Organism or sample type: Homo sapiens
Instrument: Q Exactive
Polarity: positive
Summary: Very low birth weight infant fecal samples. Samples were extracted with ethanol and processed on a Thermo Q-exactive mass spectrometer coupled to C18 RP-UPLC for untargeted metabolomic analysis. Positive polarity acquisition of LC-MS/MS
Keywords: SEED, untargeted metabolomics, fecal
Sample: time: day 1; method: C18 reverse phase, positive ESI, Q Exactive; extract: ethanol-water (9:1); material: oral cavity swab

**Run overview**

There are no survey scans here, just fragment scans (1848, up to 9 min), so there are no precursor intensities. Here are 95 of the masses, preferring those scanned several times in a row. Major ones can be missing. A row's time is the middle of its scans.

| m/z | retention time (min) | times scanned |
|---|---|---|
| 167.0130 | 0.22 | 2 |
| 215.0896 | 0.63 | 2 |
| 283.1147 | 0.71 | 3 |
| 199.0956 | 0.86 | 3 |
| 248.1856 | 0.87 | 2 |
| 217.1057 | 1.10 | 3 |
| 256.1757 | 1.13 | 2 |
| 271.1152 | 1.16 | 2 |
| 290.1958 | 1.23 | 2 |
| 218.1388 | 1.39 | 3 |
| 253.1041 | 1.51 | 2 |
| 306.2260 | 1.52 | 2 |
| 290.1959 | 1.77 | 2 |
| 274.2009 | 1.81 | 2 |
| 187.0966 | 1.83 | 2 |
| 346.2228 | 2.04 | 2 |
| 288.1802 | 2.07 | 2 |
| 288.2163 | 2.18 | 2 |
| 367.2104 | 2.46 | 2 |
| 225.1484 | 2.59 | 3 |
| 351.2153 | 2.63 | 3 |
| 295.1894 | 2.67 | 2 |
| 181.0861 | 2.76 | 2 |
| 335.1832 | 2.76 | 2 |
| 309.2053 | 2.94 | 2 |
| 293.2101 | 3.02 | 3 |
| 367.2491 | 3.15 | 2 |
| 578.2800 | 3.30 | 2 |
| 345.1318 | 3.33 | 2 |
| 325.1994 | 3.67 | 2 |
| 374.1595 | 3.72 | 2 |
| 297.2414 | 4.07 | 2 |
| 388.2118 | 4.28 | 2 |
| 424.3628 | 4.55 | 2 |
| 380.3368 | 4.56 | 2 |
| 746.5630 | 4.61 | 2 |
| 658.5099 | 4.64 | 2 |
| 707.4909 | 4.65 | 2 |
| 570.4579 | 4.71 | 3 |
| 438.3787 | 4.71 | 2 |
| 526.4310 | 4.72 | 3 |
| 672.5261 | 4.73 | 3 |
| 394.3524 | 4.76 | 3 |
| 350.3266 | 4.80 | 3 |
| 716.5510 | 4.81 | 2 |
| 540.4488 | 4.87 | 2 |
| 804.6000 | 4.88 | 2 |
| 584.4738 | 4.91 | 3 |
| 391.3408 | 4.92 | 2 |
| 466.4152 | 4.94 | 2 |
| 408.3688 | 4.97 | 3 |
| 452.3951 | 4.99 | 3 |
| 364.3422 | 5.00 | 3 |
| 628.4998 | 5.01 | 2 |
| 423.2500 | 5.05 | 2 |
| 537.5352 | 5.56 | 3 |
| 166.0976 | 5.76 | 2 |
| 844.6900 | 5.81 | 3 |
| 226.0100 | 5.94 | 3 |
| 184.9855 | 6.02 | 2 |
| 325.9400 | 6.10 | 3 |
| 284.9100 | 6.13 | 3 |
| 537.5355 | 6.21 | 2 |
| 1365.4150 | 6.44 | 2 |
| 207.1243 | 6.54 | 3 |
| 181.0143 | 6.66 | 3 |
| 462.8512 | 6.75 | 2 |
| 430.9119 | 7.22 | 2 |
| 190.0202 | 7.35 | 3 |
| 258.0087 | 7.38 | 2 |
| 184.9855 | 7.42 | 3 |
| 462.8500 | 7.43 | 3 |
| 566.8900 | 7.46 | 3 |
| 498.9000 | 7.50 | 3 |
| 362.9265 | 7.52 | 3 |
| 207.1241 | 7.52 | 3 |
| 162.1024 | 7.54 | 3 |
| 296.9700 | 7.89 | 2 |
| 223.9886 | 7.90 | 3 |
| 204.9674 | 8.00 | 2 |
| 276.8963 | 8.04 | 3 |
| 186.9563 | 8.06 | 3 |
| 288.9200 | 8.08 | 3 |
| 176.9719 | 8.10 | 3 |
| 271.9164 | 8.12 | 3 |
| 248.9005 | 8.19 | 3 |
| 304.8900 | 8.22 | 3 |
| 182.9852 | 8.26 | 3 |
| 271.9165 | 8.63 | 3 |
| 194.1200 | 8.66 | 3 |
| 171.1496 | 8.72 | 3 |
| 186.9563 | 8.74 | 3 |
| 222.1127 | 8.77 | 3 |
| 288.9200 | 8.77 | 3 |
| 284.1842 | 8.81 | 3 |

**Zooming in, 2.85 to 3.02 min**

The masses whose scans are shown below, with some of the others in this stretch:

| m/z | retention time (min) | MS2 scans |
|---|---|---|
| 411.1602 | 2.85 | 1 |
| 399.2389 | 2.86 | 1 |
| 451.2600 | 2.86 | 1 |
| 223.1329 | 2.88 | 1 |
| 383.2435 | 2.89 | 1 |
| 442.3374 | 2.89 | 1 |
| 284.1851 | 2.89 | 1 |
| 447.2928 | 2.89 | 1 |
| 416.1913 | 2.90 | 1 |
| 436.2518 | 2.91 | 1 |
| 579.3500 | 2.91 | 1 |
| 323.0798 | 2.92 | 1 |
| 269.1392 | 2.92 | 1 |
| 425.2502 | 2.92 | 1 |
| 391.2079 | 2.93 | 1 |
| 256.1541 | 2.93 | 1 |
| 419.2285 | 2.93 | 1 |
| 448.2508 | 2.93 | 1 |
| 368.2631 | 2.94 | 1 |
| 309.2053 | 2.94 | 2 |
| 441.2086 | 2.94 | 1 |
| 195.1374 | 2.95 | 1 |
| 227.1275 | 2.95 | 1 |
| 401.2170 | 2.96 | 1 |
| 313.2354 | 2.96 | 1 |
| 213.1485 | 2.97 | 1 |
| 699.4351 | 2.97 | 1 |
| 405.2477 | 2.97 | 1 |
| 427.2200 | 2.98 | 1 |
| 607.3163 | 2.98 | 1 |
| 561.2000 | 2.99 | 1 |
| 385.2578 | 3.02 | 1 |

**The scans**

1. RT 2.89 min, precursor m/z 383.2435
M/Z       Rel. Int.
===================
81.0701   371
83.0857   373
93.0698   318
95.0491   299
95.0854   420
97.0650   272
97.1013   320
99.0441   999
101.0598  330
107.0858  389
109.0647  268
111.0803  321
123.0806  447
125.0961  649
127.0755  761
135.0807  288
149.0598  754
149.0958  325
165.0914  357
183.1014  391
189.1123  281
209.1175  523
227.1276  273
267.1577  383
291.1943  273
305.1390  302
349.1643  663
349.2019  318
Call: Likely formula C21H34O6 ([M+H]+, ion C21H35O6+).
Annotated peaks: 81.0701: C6H9+ | 83.0857: C6H11+ | 93.0698: C7H9+ | 95.0491: C6H7O+ | 95.0854: C7H11+ | 97.0650: C6H9O+ | 97.1013: C7H13+ | 99.0441: C5H7O2+ | 101.0598: C5H9O2+ | 107.0858: C8H11+ | 109.0647: C7H9O+ | 111.0803: C7H11O+ | 123.0806: C8H11O+ | 125.0961: C8H13O+ | 127.0755: C7H11O2+ | 135.0807: C9H11O+ | 149.0598: C9H9O2+ | 149.0958: C10H13O+ | 165.0914: C10H13O2+ | 183.1014: C10H15O3+ | 189.1123: C9H17O4+ | 209.1175: C12H17O3+ | 227.1276: C12H19O4+ | 267.1577: C15H23O4+ | 291.1943: C18H27O3+ (loss of C3H8O3) | 349.2019: C20H29O5+
Structure candidates for C21H36O7 [M+H-H2O]+, most likely first: Bonactin, CCC(O)CC1CCC(C(C)C(=O)OC(C)CC2CCC(C(C)C(=O)O)O2)O1 (19%) | not listed (81%)

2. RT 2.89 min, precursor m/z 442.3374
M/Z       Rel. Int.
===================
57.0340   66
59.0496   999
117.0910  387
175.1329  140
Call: Likely PPG (7), CC(O)COC(C)COC(C)COC(C)COC(C)COC(C)COC(C)CO (C21H44O8, [M+NH4]+). Likely class: Organooxygen compounds.
Annotated peaks: 57.0340: C3H5O+ | 59.0496: C3H7O+ | 117.0910: C6H13O2+ | 175.1329: C9H19O3+
Structure candidates for C21H44O8 [M+NH4]+, most likely first: PPG (7), CC(O)COC(C)COC(C)COC(C)COC(C)COC(C)COC(C)CO (86%) | CC(O)COCC(C)OCC(C)OCC(C)OCC(C)OCC(C)OCC(C)O (3%) | not listed (11%)

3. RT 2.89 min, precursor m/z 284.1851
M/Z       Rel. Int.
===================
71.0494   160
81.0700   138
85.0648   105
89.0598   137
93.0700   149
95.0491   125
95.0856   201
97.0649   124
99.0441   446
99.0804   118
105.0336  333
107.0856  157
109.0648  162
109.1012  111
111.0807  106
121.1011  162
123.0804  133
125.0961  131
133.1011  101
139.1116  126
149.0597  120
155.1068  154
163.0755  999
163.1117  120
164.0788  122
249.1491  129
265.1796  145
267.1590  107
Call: Ion formula probably C15H26NO4+.
Annotated peaks: 71.0494: C4H7O+ | 81.0700: C6H9+ | 85.0648: C5H9O+ | 93.0700: C7H9+ | 95.0491: C6H7O+ | 95.0856: C7H11+ | 97.0649: C6H9O+ | 99.0441: C5H7O2+ | 99.0804: C6H11O+ | 105.0336: C7H5O+ | 107.0856: C8H11+ | 109.0648: C7H9O+ | 109.1012: C8H13+ | 111.0807: C7H11O+ | 121.1011: C9H13+ | 123.0804: C8H11O+ | 125.0961: C8H13O+ | 133.1011: C10H13+ | 139.1116: C9H15O+ | 149.0597: C9H9O2+ | 155.1068: C9H15O2+ | 163.1117: C11H15O+ | 249.1491: C15H21O3+ (loss of H2O + NH3) | 267.1590: C15H23O4+ (loss of NH3)

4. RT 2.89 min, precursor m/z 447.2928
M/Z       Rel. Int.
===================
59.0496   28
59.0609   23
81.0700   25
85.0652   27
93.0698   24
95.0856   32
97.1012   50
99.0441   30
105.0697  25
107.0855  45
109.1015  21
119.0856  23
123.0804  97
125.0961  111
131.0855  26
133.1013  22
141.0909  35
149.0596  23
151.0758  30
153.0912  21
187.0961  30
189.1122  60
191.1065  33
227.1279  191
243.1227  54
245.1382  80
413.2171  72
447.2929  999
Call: Appears at about the same time as scan 2, and the two masses fit one molecule, C21H44O8, as [M+NH4]+ there and [M+Na]+ here. Tentatively PPG (7), CC(O)COC(C)COC(C)COC(C)COC(C)COC(C)COC(C)CO (C21H44O8, [M+Na]+). Likely class: Organooxygen compounds. This ion alone may not settle the call.
Annotated peaks: 59.0496: C3H7O+ | 81.0700: C6H9+ | 85.0652: C5H9O+ | 93.0698: C7H9+ | 95.0856: C7H11+ | 97.1012: C7H13+ | 99.0441: C5H7O2+ | 105.0697: C8H9+ | 107.0855: C8H11+ | 109.1015: C8H13+ | 119.0856: C9H11+ | 123.0804: C8H11O+ | 125.0961: C8H13O+ | 131.0855: C10H11+ | 133.1013: C10H13+ | 141.0909: C8H13O2+ | 149.0596: C9H9O2+ | 151.0758: C9H11O2+ | 153.0912: C9H13O2+ | 187.0961: C9H15O4+ | 189.1122: C9H17O4+ | 191.1065: C12H15O2+ | 227.1279: C12H19O4+ | 243.1227: C12H19O5+ | 245.1382: C12H21O5+ | 447.2929: precursor

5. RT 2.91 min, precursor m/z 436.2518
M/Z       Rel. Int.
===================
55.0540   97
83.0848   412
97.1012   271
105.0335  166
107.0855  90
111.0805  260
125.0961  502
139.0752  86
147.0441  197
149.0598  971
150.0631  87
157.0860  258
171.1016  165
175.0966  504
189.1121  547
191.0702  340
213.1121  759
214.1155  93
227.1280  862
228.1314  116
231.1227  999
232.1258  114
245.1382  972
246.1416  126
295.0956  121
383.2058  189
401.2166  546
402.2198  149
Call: Ion formula probably C20H38NO9+.
Annotated peaks: 55.0540: C4H7+ | 83.0848: C6H11+ | 97.1012: C7H13+ | 105.0335: C7H5O+ | 107.0855: C8H11+ | 111.0805: C7H11O+ | 125.0961: C8H13O+ | 139.0752: C8H11O2+ | 147.0441: C9H7O2+ | 149.0598: C9H9O2+ | 157.0860: C8H13O3+ | 171.1016: C9H15O3+ | 175.0966: C8H15O4+ | 189.1121: C9H17O4+ | 191.0702: C11H11O3+ | 213.1121: C11H17O4+ | 227.1280: C12H19O4+ | 231.1227: C11H19O5+ | 245.1382: C12H21O5+ | 383.2058: C20H31O7+ (loss of 2 H2O + NH3) | 401.2166: C20H33O8+ (loss of H2O + NH3)

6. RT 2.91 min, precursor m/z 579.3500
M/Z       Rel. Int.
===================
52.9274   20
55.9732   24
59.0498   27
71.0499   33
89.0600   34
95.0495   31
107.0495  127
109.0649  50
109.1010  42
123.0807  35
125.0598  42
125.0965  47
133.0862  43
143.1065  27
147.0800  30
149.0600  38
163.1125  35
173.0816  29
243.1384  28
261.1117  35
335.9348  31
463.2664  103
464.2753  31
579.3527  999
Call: Low-mass fragments fit 163.1125 C11H15O+, 125.0965 C8H13O+, 109.1010 C8H13+, 89.0600 C4H9O2+, 71.0499 C4H7O+, 59.0498 C3H7O+. Ranked ion formulas (unconfirmed): C32H51O9+, score 0.17.

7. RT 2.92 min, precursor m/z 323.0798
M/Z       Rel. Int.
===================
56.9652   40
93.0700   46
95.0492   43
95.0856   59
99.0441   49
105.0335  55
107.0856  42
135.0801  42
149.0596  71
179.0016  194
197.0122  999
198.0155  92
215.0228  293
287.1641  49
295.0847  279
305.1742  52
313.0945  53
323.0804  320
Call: Likely metal adduct ion. A better scan would help confirm this.

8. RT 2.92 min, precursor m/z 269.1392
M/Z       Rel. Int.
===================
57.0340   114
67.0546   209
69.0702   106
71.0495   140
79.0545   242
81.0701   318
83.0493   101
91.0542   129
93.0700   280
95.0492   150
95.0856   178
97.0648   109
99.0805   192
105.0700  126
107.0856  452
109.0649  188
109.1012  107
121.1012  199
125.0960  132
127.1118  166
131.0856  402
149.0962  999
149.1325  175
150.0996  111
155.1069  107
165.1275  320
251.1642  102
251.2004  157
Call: Likely formula C14H20O5 ([M+H]+, ion C14H21O5+).
Annotated peaks: 57.0340: C3H5O+ | 67.0546: C5H7+ | 69.0702: C5H9+ | 71.0495: C4H7O+ | 79.0545: C6H7+ | 81.0701: C6H9+ | 83.0493: C5H7O+ | 91.0542: C7H7+ | 93.0700: C7H9+ | 95.0492: C6H7O+ | 95.0856: C7H11+ | 97.0648: C6H9O+ | 99.0805: C6H11O+ | 105.0700: C8H9+ | 107.0856: C8H11+ | 109.0649: C7H9O+ | 109.1012: C8H13+ | 121.1012: C9H13+ | 125.0960: C8H13O+ | 127.1118: C8H15O+ | 131.0856: C10H11+ | 149.0962: C10H13O+ | 149.1325: C11H17+ | 155.1069: C9H15O2+ | 165.1275: C11H17O+

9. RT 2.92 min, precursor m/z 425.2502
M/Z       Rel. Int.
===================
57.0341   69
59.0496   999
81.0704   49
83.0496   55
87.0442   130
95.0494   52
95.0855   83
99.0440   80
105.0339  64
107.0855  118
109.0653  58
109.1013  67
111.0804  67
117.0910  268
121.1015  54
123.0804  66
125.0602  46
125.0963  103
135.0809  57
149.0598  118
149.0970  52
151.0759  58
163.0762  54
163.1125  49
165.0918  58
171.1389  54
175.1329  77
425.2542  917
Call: Ion formula probably C21H38NaO7+. This ion alone may not settle the call.
Annotated peaks: 57.0341: C3H5O+ | 59.0496: C3H7O+ | 81.0704: C6H9+ | 83.0496: C5H7O+ | 87.0442: C4H7O2+ | 95.0494: C6H7O+ | 95.0855: C7H11+ | 99.0440: C5H7O2+ | 105.0339: C7H5O+ | 107.0855: C8H11+ | 109.0653: C7H9O+ | 109.1013: C8H13+ | 111.0804: C7H11O+ | 117.0910: C6H13O2+ | 121.1015: C9H13+ | 123.0804: C8H11O+ | 125.0602: C7H9O2+ | 125.0963: C8H13O+ | 135.0809: C9H11O+ | 149.0598: C9H9O2+ | 149.0970: C10H13O+ | 151.0759: C9H11O2+ | 163.0762: C10H11O2+ | 163.1125: C11H15O+ | 165.0918: C10H13O2+ | 171.1389: C10H19O2+ | 175.1329: C9H19O3+ | 425.2542: precursor

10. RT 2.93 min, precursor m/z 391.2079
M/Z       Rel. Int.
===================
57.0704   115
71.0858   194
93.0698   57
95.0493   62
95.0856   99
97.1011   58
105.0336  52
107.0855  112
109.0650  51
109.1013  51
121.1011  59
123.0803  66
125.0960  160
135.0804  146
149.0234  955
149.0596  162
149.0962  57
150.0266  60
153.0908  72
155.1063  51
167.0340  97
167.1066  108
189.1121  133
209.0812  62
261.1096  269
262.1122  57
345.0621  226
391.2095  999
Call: Ion formula probably C20H32NaO6+.
Annotated peaks: 57.0704: C4H9+ | 71.0858: C5H11+ | 93.0698: C7H9+ | 95.0493: C6H7O+ | 95.0856: C7H11+ | 97.1011: C7H13+ | 105.0336: C7H5O+ | 107.0855: C8H11+ | 109.0650: C7H9O+ | 109.1013: C8H13+ | 121.1011: C9H13+ | 123.0803: C8H11O+ | 125.0960: C8H13O+ | 135.0804: C9H11O+ | 149.0234: C8H5O3+ | 149.0596: C9H9O2+ | 149.0962: C10H13O+ | 153.0908: C9H13O2+ | 155.1063: C9H15O2+ | 167.0340: C8H7O4+ | 167.1066: C10H15O2+ | 189.1121: C9H17O4+ | 209.0812: C11H13O4+ | 261.1096: C13H18NaO4+ | 391.2095: precursor

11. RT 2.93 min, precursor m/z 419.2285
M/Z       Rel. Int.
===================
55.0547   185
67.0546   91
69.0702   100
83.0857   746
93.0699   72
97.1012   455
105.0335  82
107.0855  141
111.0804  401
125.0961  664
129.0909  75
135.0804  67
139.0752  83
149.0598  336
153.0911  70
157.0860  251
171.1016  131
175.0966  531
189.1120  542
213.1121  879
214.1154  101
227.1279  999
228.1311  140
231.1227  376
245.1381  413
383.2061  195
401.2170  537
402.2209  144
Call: Ion formula probably C20H35O9+.
Annotated peaks: 55.0547: C4H7+ | 67.0546: C5H7+ | 69.0702: C5H9+ | 83.0857: C6H11+ | 93.0699: C7H9+ | 97.1012: C7H13+ | 105.0335: C7H5O+ | 107.0855: C8H11+ | 111.0804: C7H11O+ | 125.0961: C8H13O+ | 129.0909: C7H13O2+ | 135.0804: C9H11O+ | 139.0752: C8H11O2+ | 149.0598: C9H9O2+ | 153.0911: C9H13O2+ | 157.0860: C8H13O3+ | 171.1016: C9H15O3+ | 175.0966: C8H15O4+ | 189.1120: C9H17O4+ | 213.1121: C11H17O4+ | 227.1279: C12H19O4+ | 231.1227: C11H19O5+ | 245.1381: C12H21O5+ | 383.2061: C20H31O7+ (loss of 2 H2O) | 401.2170: C20H33O8+ (loss of H2O)

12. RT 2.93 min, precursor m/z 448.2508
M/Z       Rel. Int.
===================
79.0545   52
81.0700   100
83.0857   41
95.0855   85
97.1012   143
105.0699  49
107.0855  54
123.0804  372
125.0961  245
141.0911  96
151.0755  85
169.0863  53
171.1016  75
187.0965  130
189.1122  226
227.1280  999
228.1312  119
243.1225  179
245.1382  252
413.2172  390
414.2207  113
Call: Ion formula probably C21H38NO9+.
Annotated peaks: 79.0545: C6H7+ | 81.0700: C6H9+ | 83.0857: C6H11+ | 95.0855: C7H11+ | 97.1012: C7H13+ | 105.0699: C8H9+ | 107.0855: C8H11+ | 123.0804: C8H11O+ | 125.0961: C8H13O+ | 141.0911: C8H13O2+ | 151.0755: C9H11O2+ | 169.0863: C9H13O3+ | 171.1016: C9H15O3+ | 187.0965: C9H15O4+ | 189.1122: C9H17O4+ | 227.1280: C12H19O4+ | 243.1225: C12H19O5+ | 245.1382: C12H21O5+ | 413.2172: C21H33O8+ (loss of H2O + NH3)

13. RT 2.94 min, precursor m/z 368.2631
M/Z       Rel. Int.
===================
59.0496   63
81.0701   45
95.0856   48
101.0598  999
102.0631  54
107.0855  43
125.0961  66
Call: Likely formula C17H34O7 ([M+NH4]+, ion C17H38NO7+).
Annotated peaks: 59.0496: C3H7O+ | 81.0701: C6H9+ | 95.0856: C7H11+ | 101.0598: C5H9O2+ | 107.0855: C8H11+ | 125.0961: C8H13O+

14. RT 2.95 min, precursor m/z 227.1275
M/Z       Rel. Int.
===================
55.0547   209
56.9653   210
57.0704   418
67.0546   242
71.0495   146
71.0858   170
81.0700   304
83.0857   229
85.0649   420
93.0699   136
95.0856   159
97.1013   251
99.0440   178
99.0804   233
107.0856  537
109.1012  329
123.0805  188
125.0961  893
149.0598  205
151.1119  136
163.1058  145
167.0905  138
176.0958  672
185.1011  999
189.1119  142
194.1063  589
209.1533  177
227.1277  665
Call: The ion is C12H19O4+. A better scan would help confirm this.
Annotated peaks: 55.0547: C4H7+ | 57.0704: C4H9+ | 67.0546: C5H7+ | 71.0495: C4H7O+ | 71.0858: C5H11+ | 81.0700: C6H9+ | 83.0857: C6H11+ | 85.0649: C5H9O+ | 93.0699: C7H9+ | 95.0856: C7H11+ | 97.1013: C7H13+ | 99.0440: C5H7O2+ | 99.0804: C6H11O+ | 107.0856: C8H11+ | 109.1012: C8H13+ | 123.0805: C8H11O+ | 125.0961: C8H13O+ | 149.0598: C9H9O2+ | 151.1119: C10H15O+ (loss of C2H4O3) | 189.1119: C9H17O4+ (loss of C3H2) | 227.1277: precursor

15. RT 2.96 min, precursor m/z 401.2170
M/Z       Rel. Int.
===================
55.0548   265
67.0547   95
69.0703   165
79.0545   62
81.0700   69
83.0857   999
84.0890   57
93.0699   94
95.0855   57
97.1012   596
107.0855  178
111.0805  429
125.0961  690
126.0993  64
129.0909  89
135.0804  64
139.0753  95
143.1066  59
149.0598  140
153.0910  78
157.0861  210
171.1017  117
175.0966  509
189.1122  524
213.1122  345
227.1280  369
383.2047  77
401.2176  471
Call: Ion formula probably C20H33O8+.
Annotated peaks: 55.0548: C4H7+ | 67.0547: C5H7+ | 69.0703: C5H9+ | 79.0545: C6H7+ | 81.0700: C6H9+ | 83.0857: C6H11+ | 93.0699: C7H9+ | 95.0855: C7H11+ | 97.1012: C7H13+ | 107.0855: C8H11+ | 111.0805: C7H11O+ | 125.0961: C8H13O+ | 129.0909: C7H13O2+ | 135.0804: C9H11O+ | 139.0753: C8H11O2+ | 143.1066: C8H15O2+ | 149.0598: C9H9O2+ | 153.0910: C9H13O2+ | 157.0861: C8H13O3+ | 171.1017: C9H15O3+ | 175.0966: C8H15O4+ | 189.1122: C9H17O4+ | 213.1122: C11H17O4+ | 227.1280: C12H19O4+ | 383.2047: C20H31O7+ (loss of H2O) | 401.2176: precursor

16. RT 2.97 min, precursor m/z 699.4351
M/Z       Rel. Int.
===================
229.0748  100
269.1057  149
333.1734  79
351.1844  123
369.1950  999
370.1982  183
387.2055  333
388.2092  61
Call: Ion formula probably C37H63O12+. A better scan would help confirm this. Some main peaks are unassigned, so the spectrum may be mixed.

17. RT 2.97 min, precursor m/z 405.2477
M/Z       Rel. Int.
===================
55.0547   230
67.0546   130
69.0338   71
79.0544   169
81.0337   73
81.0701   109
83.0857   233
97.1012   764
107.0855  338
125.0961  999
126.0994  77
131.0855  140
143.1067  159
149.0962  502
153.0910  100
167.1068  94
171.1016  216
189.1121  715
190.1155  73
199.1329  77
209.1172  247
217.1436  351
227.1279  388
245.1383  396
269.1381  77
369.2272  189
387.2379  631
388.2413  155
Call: Ion formula probably C20H37O8+.
Annotated peaks: 55.0547: C4H7+ | 67.0546: C5H7+ | 69.0338: C4H5O+ | 79.0544: C6H7+ | 81.0337: C5H5O+ | 81.0701: C6H9+ | 83.0857: C6H11+ | 97.1012: C7H13+ | 107.0855: C8H11+ | 125.0961: C8H13O+ | 131.0855: C10H11+ | 143.1067: C8H15O2+ | 149.0962: C10H13O+ | 153.0910: C9H13O2+ | 167.1068: C10H15O2+ | 171.1016: C9H15O3+ | 189.1121: C9H17O4+ | 199.1329: C11H19O3+ | 209.1172: C12H17O3+ | 217.1436: C11H21O4+ | 227.1279: C12H19O4+ | 245.1383: C12H21O5+ | 369.2272: C20H33O6+ (loss of 2 H2O) | 387.2379: C20H35O7+ (loss of H2O)

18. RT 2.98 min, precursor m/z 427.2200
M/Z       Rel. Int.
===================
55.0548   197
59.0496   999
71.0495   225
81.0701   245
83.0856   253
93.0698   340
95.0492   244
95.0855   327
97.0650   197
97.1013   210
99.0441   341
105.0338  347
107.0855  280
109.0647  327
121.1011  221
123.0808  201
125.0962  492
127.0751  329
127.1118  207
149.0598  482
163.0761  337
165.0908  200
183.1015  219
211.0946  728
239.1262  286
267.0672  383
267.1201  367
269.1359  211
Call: Low-mass fragments fit 121.1011 C9H13+, 107.0855 C8H11+, 97.1013 C7H13+, 95.0855 C7H11+, 93.0698 C7H9+, 83.0856 C6H11+, 81.0701 C6H9+, 59.0496 C3H7O+, 55.0548 C4H7+.

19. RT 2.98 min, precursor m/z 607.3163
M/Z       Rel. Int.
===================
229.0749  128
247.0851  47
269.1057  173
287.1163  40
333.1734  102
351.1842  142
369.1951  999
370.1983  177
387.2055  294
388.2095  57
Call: Ranked ion formulas (unconfirmed): C29H53O9P2+, score 0.22.

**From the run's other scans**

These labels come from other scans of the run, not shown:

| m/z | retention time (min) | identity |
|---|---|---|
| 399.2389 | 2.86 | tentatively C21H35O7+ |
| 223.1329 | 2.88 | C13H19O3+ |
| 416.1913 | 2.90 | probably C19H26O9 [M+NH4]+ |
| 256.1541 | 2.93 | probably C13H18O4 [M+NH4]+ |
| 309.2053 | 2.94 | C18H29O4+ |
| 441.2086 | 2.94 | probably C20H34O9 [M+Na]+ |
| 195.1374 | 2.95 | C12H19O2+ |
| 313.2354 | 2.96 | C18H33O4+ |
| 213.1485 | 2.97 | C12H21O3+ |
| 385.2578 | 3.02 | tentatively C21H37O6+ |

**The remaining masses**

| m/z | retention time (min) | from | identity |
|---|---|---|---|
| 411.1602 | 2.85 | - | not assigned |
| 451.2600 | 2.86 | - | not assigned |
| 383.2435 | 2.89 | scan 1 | probably C21H34O6 [M+H]+ |
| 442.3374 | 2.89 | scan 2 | likely PPG (7), C21H44O8 [M+NH4]+, usually a lab contaminant |
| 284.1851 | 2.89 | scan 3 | tentatively C15H26NO4+ |
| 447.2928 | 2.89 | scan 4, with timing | probably [M+Na]+ of the molecule that gives 442.3374 (likely PPG (7)), usually a lab contaminant |
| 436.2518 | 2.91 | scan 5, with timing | probably [M+NH4]+ of the molecule that gives 441.2086 (C20H34O9) |
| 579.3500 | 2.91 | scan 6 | not assigned |
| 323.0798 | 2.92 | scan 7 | probably a metal adduct ion |
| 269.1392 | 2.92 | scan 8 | probably C14H20O5 [M+H]+ |
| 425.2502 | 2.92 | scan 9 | tentatively C21H38NaO7+ |
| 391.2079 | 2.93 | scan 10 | tentatively C20H32NaO6+ |
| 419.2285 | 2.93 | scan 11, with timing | probably [M+H]+ of the molecule that gives 441.2086 (C20H34O9) |
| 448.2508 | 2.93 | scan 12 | tentatively C21H38NO9+ |
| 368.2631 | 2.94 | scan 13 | probably C17H34O7 [M+NH4]+ |
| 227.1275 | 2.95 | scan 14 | probably C12H19O4+ |
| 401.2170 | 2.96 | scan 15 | tentatively C20H33O8+ |
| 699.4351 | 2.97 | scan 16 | tentatively C37H63O12+ (the spectrum may be mixed) |
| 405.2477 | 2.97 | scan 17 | tentatively C20H37O8+ |
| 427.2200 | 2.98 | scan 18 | not assigned |
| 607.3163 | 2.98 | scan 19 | not assigned |
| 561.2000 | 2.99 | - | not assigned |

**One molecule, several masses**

- At 2.89 min, 2 masses probably come from one molecule, likely PPG (7) (C21H44O8), usually a lab contaminant: 442.3374 [M+NH4]+ and 447.2928 [M+Na]+.
- At 2.94 min, 3 masses probably come from one molecule, C20H34O9: 441.2086 [M+Na]+, 419.2285 [M+H]+ and 436.2518 [M+NH4]+.